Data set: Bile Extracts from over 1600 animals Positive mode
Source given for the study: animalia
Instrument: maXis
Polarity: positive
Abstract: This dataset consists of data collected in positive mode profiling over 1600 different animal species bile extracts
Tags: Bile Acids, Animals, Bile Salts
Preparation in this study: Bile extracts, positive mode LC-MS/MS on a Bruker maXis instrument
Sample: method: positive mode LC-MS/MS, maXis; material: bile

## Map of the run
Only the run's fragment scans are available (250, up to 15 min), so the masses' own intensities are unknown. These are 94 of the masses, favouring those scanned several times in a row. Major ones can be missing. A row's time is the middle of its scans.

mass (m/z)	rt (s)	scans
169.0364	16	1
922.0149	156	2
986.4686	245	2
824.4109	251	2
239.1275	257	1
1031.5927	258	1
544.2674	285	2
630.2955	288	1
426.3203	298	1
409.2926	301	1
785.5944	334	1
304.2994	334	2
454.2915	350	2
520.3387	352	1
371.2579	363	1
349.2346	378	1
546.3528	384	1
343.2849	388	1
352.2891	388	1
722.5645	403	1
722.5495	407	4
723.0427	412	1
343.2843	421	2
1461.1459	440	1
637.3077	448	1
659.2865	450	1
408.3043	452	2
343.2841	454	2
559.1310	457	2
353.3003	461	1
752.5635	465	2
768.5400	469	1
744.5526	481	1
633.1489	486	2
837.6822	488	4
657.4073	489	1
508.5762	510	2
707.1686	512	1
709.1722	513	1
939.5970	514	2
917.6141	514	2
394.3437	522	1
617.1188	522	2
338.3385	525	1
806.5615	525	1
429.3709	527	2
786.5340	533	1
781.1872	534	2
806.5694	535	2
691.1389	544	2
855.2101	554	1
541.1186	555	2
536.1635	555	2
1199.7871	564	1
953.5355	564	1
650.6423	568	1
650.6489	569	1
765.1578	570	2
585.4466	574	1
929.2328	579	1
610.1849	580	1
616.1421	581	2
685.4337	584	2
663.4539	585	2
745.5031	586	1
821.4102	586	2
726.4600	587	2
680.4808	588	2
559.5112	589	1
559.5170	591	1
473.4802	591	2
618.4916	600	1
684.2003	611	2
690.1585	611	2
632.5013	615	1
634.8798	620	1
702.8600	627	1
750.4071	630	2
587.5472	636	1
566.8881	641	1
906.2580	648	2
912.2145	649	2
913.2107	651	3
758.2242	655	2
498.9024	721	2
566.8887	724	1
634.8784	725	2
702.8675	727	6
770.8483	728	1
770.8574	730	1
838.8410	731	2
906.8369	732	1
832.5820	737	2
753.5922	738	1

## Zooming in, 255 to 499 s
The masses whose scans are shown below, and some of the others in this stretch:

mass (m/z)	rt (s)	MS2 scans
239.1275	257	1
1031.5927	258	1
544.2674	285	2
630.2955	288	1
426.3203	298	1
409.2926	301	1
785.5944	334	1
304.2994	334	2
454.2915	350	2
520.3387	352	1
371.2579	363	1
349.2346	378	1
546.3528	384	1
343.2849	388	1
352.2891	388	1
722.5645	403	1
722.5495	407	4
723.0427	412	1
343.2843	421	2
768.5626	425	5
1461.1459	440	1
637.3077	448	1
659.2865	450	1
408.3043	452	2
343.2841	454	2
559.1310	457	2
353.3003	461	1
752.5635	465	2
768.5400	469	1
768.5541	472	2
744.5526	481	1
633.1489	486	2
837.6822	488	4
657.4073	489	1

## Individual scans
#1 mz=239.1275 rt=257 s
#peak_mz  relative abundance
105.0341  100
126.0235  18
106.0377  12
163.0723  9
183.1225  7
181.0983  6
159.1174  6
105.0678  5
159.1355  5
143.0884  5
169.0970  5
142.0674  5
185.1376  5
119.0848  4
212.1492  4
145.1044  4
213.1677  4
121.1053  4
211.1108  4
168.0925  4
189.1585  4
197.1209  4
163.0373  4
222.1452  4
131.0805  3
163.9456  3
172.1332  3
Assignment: Best ion formula, uncertain: C13H19O4+. Estimated probability 0.52.
Assigned peaks: 105.0341 C7H5O+ | 119.0848 C9H11+ | 159.1174 C12H15+ (loss of CH4O4)

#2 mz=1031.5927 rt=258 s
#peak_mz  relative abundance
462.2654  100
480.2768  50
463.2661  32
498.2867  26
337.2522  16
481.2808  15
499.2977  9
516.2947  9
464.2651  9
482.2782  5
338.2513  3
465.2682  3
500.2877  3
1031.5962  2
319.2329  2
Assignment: Composition C52H91N2O14S2+; not identified further. Estimated probability 1.00.

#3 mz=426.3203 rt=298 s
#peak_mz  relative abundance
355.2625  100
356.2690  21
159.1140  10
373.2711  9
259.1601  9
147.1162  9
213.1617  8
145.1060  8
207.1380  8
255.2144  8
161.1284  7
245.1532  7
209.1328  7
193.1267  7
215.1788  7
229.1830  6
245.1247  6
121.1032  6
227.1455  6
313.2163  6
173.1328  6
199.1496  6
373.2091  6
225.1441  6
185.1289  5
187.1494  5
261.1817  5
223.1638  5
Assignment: [M+NH4]+ of C24H40O5; probably cholic acid, CC(CCC(=O)O)C1CCC2C3C(O)CC4CC(O)CCC4(C)C3CC(O)C12C or a near isomer. Estimated probability 0.89.
Structure candidates for C24H40O5 [M+NH4]+, most likely first: cholic acid, CC(CCC(=O)O)C1CCC2C3C(O)CC4CC(O)CCC4(C)C3CC(O)C12C (0.23) | CC(CCC(=O)O)C1CC(O)C2C3CCC4CC(O)CCC4(C)C3C(O)CC12C (0.05) | CC(CCC(=O)O)C1CCC2C3C(CCC12C)C1(C)CCC(O)CC1CC3(O)O (0.04) | 1beta,3alpha,7alpha-Trihydroxy-5beta-cholan-24-oic Acid, CC(CCC(=O)O)C1CCC2C3C(O)CC4CC(O)CC(O)C4(C)C3CCC12C (0.04) | avicholic acid, CC(CCC(=O)O)C1C(O)CC2C3C(O)CC4CC(O)CCC4(C)C3CCC21C (0.04) | none of these (0.60)
Assigned peaks: 121.1032 C9H13+ | 147.1162 C11H15+ | 173.1328 C13H17+ | 187.1494 C14H19+ | 199.1496 C15H19+ | 207.1380 C13H19O2+ | 209.1328 C16H17+ | 215.1788 C16H23+ | 227.1455 C16H19O+ | 313.2163 C21H29O2+ | 355.2625 C24H35O2+ | 373.2711 C24H37O3+ (loss of 2 H2O + NH3)

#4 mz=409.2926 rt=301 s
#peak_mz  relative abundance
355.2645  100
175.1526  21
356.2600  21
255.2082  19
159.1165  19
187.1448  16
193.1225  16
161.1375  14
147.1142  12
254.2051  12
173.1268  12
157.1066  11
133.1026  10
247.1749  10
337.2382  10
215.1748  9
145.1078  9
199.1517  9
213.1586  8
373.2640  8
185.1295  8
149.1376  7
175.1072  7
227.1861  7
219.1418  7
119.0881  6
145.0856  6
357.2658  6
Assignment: Comes out with scan 3, and together they fit one molecule, C24H40O5, as [M+NH4]+ there and [M+H]+ here. So this ion is probably C24H41O5+.
Structure candidates for C24H40O5 [M+H]+, most likely first: Muricholic acid, CC(CCC(=O)O)C1CCC2C3C(O)C(O)C4CC(O)CCC4(C)C3CCC12C (0.11) | cholic acid, CC(CCC(=O)O)C1CCC2C3C(O)CC4CC(O)CCC4(C)C3CC(O)C12C (0.06) | CC(CCC(=O)O)C1CC(O)C2C3CCC4CC(O)CCC4(C)C3C(O)CC12C (0.03) | none of these (0.80)
Assigned peaks: 133.1026 C10H13+ | 145.0856 C7H13O3+ | 159.1165 C12H15+ | 193.1225 C12H17O2+ | 337.2382 C20H33O4+ (loss of C4H8O) | 355.2645 C24H35O2+ (loss of 3 H2O)

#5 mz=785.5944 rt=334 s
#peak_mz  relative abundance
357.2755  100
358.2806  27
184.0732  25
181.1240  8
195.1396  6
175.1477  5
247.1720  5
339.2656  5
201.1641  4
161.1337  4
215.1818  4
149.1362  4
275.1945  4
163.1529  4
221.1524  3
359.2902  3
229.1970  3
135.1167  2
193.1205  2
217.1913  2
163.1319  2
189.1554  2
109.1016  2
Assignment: Composition C48H81O8+; not identified further.

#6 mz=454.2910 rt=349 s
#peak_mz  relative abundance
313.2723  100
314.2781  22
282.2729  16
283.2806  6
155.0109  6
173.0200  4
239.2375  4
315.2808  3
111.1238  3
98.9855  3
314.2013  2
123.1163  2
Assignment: Lipid: LPE 16:0 (C21H44NO7P, [M+H]+). The spectrum gives chain length, not branching or attachment site.
Assigned peaks: 155.0109 C3H8O5P+ | 313.2723 C19H37O3+

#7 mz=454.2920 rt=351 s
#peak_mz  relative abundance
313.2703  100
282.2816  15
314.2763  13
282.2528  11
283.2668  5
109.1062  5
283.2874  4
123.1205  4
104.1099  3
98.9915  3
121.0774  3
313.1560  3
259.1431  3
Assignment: LPE 16:0, C21H44NO7P, [M+H]+; lysophosphatidylethanolamine by its class-specific fragments.
Assigned peaks: 282.2816 C18H36NO+ | 283.2668 C18H35O2+

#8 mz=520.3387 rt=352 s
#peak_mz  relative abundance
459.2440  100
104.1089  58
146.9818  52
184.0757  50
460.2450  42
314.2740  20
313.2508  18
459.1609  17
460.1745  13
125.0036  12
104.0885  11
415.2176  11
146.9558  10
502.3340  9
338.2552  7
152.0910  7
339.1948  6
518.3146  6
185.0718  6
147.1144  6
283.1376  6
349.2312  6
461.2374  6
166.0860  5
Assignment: Best ion formula, uncertain: C26H51NO7P+. Some main peaks are unassigned, so the spectrum may be mixed.

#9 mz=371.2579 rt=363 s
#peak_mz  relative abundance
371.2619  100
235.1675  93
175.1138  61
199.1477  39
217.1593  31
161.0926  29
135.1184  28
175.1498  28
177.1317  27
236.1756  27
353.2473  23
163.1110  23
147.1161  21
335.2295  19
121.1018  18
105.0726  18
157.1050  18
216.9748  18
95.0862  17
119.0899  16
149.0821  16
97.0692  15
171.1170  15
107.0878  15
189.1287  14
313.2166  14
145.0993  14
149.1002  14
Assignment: [M+H]+ of C24H34O3, probably 3-oxochola-4,6-dien-24-oate, CC(CCC(=O)O)C1CCC2C3C=CC4=CC(=O)CCC4(C)C3CCC12C. Estimated probability 0.82.
Structure candidates for C24H34O3 [M+H]+, most likely first: 3-oxochola-4,6-dien-24-oate, CC(CCC(=O)O)C1CCC2C3C=CC4=CC(=O)CCC4(C)C3CCC12C (0.82) | C=CCC1CC2=CC(=O)CCC2(C)C2CCC3(C)C(CC(=O)O)CCC3C12 (0.03) | none of these (0.15)
Assigned peaks: 95.0862 C7H11+ | 107.0878 C8H11+ | 121.1018 C9H13+ | 135.1184 C10H15+ | 147.1161 C11H15+ | 163.1110 C11H15O+ | 171.1170 C13H15+ | 175.1138 C12H15O+ | 175.1498 C13H19+ | 189.1287 C13H17O+ | 199.1477 C15H19+ | 217.1593 C15H21O+ | 235.1675 C15H23O2+ | 313.2166 C21H29O2+ (loss of C3H6O) | 353.2473 C24H33O2+ (loss of H2O) | 371.2619 C24H35O3+ precursor

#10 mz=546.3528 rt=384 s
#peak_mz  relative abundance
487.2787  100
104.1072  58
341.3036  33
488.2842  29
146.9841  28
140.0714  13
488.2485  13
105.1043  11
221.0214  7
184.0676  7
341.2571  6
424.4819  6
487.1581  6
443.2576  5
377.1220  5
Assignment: Level 3: C26H54NO7P | [M+Na]+ | LPC 18:0 or isomer.
Assigned peaks: 104.1072 C5H14NO+ | 341.3036 C21H41O3+ | 487.2787 C23H45NaO7P+ (loss of C3H9N)

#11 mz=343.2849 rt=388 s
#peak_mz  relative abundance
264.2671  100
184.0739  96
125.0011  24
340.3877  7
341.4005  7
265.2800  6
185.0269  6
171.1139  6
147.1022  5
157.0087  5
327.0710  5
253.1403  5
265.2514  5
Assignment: Tentative formulas, best first: C21H35N4+ 0.09.

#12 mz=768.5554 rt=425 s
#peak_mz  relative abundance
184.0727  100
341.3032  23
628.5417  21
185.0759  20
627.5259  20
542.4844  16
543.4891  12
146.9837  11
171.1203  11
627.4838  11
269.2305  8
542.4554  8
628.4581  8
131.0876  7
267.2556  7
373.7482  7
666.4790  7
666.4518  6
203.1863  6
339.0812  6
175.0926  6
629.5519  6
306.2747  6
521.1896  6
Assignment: C43H79NO8P+; most likely C43H78NO8P as [M+H]+. No structure assigned. Estimated probability 0.98. Class: Glycerophospholipids.
Assigned peaks: 131.0876 C10H11+ | 146.9837 C4H4O4P+ | 184.0727 C5H15NO4P+ | 269.2305 C20H29+ | 341.3032 C21H41O3+ | 628.5417 C37H75NO4P+ | 666.4518 C37H65NO7P+

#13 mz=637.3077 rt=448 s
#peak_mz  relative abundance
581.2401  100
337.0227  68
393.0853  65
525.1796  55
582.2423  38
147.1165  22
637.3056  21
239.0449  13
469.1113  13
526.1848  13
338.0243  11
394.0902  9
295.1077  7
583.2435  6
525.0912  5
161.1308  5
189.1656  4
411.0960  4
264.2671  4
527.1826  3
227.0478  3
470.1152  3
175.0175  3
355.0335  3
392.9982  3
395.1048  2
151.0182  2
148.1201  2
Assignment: Best ion formula, uncertain: C33H51O8P2+. Estimated probability 0.58.
Structure candidates for C33H50O8P2 [M+H]+, most likely first: CC(C)(C)c1ccc(OP2(=O)OCC3(CO2)COP(=O)(Oc2ccc(C(C)(C)C)cc2C(C)(C)C)OC3)c(C(C)(C)C)c1 (0.47) | none of these (0.53)
Assigned peaks: 147.1165 C11H15+ | 189.1656 C14H21+ | 393.0853 C15H23O8P2+ | 525.1796 C25H35O8P2+ | 581.2401 C29H43O8P2+ (loss of C4H8) | 637.3056 C33H51O8P2+ precursor

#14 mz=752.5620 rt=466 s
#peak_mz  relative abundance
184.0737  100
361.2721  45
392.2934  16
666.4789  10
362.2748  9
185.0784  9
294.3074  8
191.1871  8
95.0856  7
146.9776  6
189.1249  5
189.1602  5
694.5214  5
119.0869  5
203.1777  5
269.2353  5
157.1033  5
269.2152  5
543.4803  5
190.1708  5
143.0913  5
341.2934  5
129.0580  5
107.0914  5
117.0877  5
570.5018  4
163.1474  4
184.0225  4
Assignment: Best ion formula, uncertain: C43H79NO7P+.
Assigned peaks: 95.0856 C7H11+ | 119.0869 C9H11+ | 157.1033 C12H13+ | 163.1474 C12H19+ | 184.0737 C5H15NO4P+ | 361.2721 C23H37O3+ | 543.4803 C36H63O3+ | 694.5214 C40H73NO6P+ (loss of C3H6O)

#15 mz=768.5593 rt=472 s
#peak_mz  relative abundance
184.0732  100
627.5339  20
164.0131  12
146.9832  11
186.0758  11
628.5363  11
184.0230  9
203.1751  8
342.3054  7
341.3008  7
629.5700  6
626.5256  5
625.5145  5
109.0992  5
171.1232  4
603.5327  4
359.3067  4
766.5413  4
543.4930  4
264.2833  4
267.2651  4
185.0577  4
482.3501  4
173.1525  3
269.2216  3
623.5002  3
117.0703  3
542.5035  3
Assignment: Best ion formula, uncertain: C43H79NO8P+. Estimated probability 0.76.
Assigned peaks: 146.9832 C4H4O4P+ | 184.0230 C7H6NO5+ | 184.0732 C5H15NO4P+ | 626.5256 C37H73NO4P+ | 627.5339 C41H71O4+ | 628.5363 C40H70NO4+

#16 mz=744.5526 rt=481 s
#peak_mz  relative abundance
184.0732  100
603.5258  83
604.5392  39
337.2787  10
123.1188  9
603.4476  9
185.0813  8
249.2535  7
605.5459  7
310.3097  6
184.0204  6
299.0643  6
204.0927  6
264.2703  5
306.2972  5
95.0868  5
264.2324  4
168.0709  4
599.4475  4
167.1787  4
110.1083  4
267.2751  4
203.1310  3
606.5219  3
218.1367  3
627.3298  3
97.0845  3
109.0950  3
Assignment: Best ion formula, uncertain: C41H79NO8P+. Estimated probability 0.76.
Assigned peaks: 95.0868 C7H11+ | 123.1188 C9H15+ | 184.0732 C5H15NO4P+ | 185.0813 C9H13O4+ | 264.2324 C17H30NO+ | 264.2703 C18H34N+ | 310.3097 C20H40NO+ | 603.4476 C33H64O7P+

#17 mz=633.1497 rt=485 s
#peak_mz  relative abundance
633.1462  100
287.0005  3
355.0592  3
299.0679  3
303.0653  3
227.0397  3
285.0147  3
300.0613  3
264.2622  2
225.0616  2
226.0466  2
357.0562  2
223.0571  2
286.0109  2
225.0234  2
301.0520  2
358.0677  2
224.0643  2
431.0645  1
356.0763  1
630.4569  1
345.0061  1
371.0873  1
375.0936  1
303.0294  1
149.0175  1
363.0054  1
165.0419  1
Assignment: Reads as siloxane background ion. This scan alone may not settle the call. Estimated probability 0.93.

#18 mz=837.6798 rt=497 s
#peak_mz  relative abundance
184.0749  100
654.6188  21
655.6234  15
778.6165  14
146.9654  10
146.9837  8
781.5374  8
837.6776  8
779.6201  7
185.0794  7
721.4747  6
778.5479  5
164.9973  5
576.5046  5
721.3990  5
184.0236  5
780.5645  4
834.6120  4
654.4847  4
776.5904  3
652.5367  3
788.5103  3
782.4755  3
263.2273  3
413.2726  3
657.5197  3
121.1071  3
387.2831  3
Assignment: Best ion formula, uncertain: C47H95N2NaO6P+. Estimated probability 0.74.
Assigned peaks: 778.6165 C44H86NNaO6P+ (loss of C3H9N) | 837.6776 C47H95N2NaO6P+ precursor

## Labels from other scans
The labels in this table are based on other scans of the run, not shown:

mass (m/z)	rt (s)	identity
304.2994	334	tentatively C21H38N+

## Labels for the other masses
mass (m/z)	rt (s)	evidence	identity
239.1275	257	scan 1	tentatively C13H19O4+
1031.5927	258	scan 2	C52H91N2O14S2+
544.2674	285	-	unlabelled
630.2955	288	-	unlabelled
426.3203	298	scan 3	likely cholic acid or an isomer, C24H40O5 [M+NH4]+
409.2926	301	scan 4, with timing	probably [M+H]+ of the molecule that gives 426.3203 (likely cholic acid or an isomer)
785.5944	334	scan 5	probably C48H81O8+
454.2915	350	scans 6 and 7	LPE 16:0, C21H44NO7P [M+H]+
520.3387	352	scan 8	tentatively C26H51NO7P+ (the spectrum may be mixed)
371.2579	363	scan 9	likely 3-oxochola-4,6-dien-24-oate, C24H34O3 [M+H]+
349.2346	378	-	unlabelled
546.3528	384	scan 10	tentatively LPC 18:0 or an isomer, C26H54NO7P [M+Na]+
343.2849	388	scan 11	unlabelled
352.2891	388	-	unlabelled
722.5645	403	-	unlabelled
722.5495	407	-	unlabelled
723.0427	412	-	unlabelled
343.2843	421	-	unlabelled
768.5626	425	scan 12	probably C43H78NO8P [M+H]+
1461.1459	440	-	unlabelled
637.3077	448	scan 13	tentatively C33H51O8P2+
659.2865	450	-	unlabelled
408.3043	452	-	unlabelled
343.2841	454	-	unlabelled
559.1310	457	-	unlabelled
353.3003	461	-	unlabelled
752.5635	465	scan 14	tentatively C43H79NO7P+
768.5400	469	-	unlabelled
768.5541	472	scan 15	tentatively C43H79NO8P+
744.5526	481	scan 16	tentatively C41H79NO8P+
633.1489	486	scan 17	probably a siloxane background ion
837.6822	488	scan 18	tentatively C47H95N2NaO6P+
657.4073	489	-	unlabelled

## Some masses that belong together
- At 298 s, 2 masses probably come from one molecule, likely cholic acid or an isomer (C24H40O5): 426.3203 [M+NH4]+ and 409.2926 [M+H]+.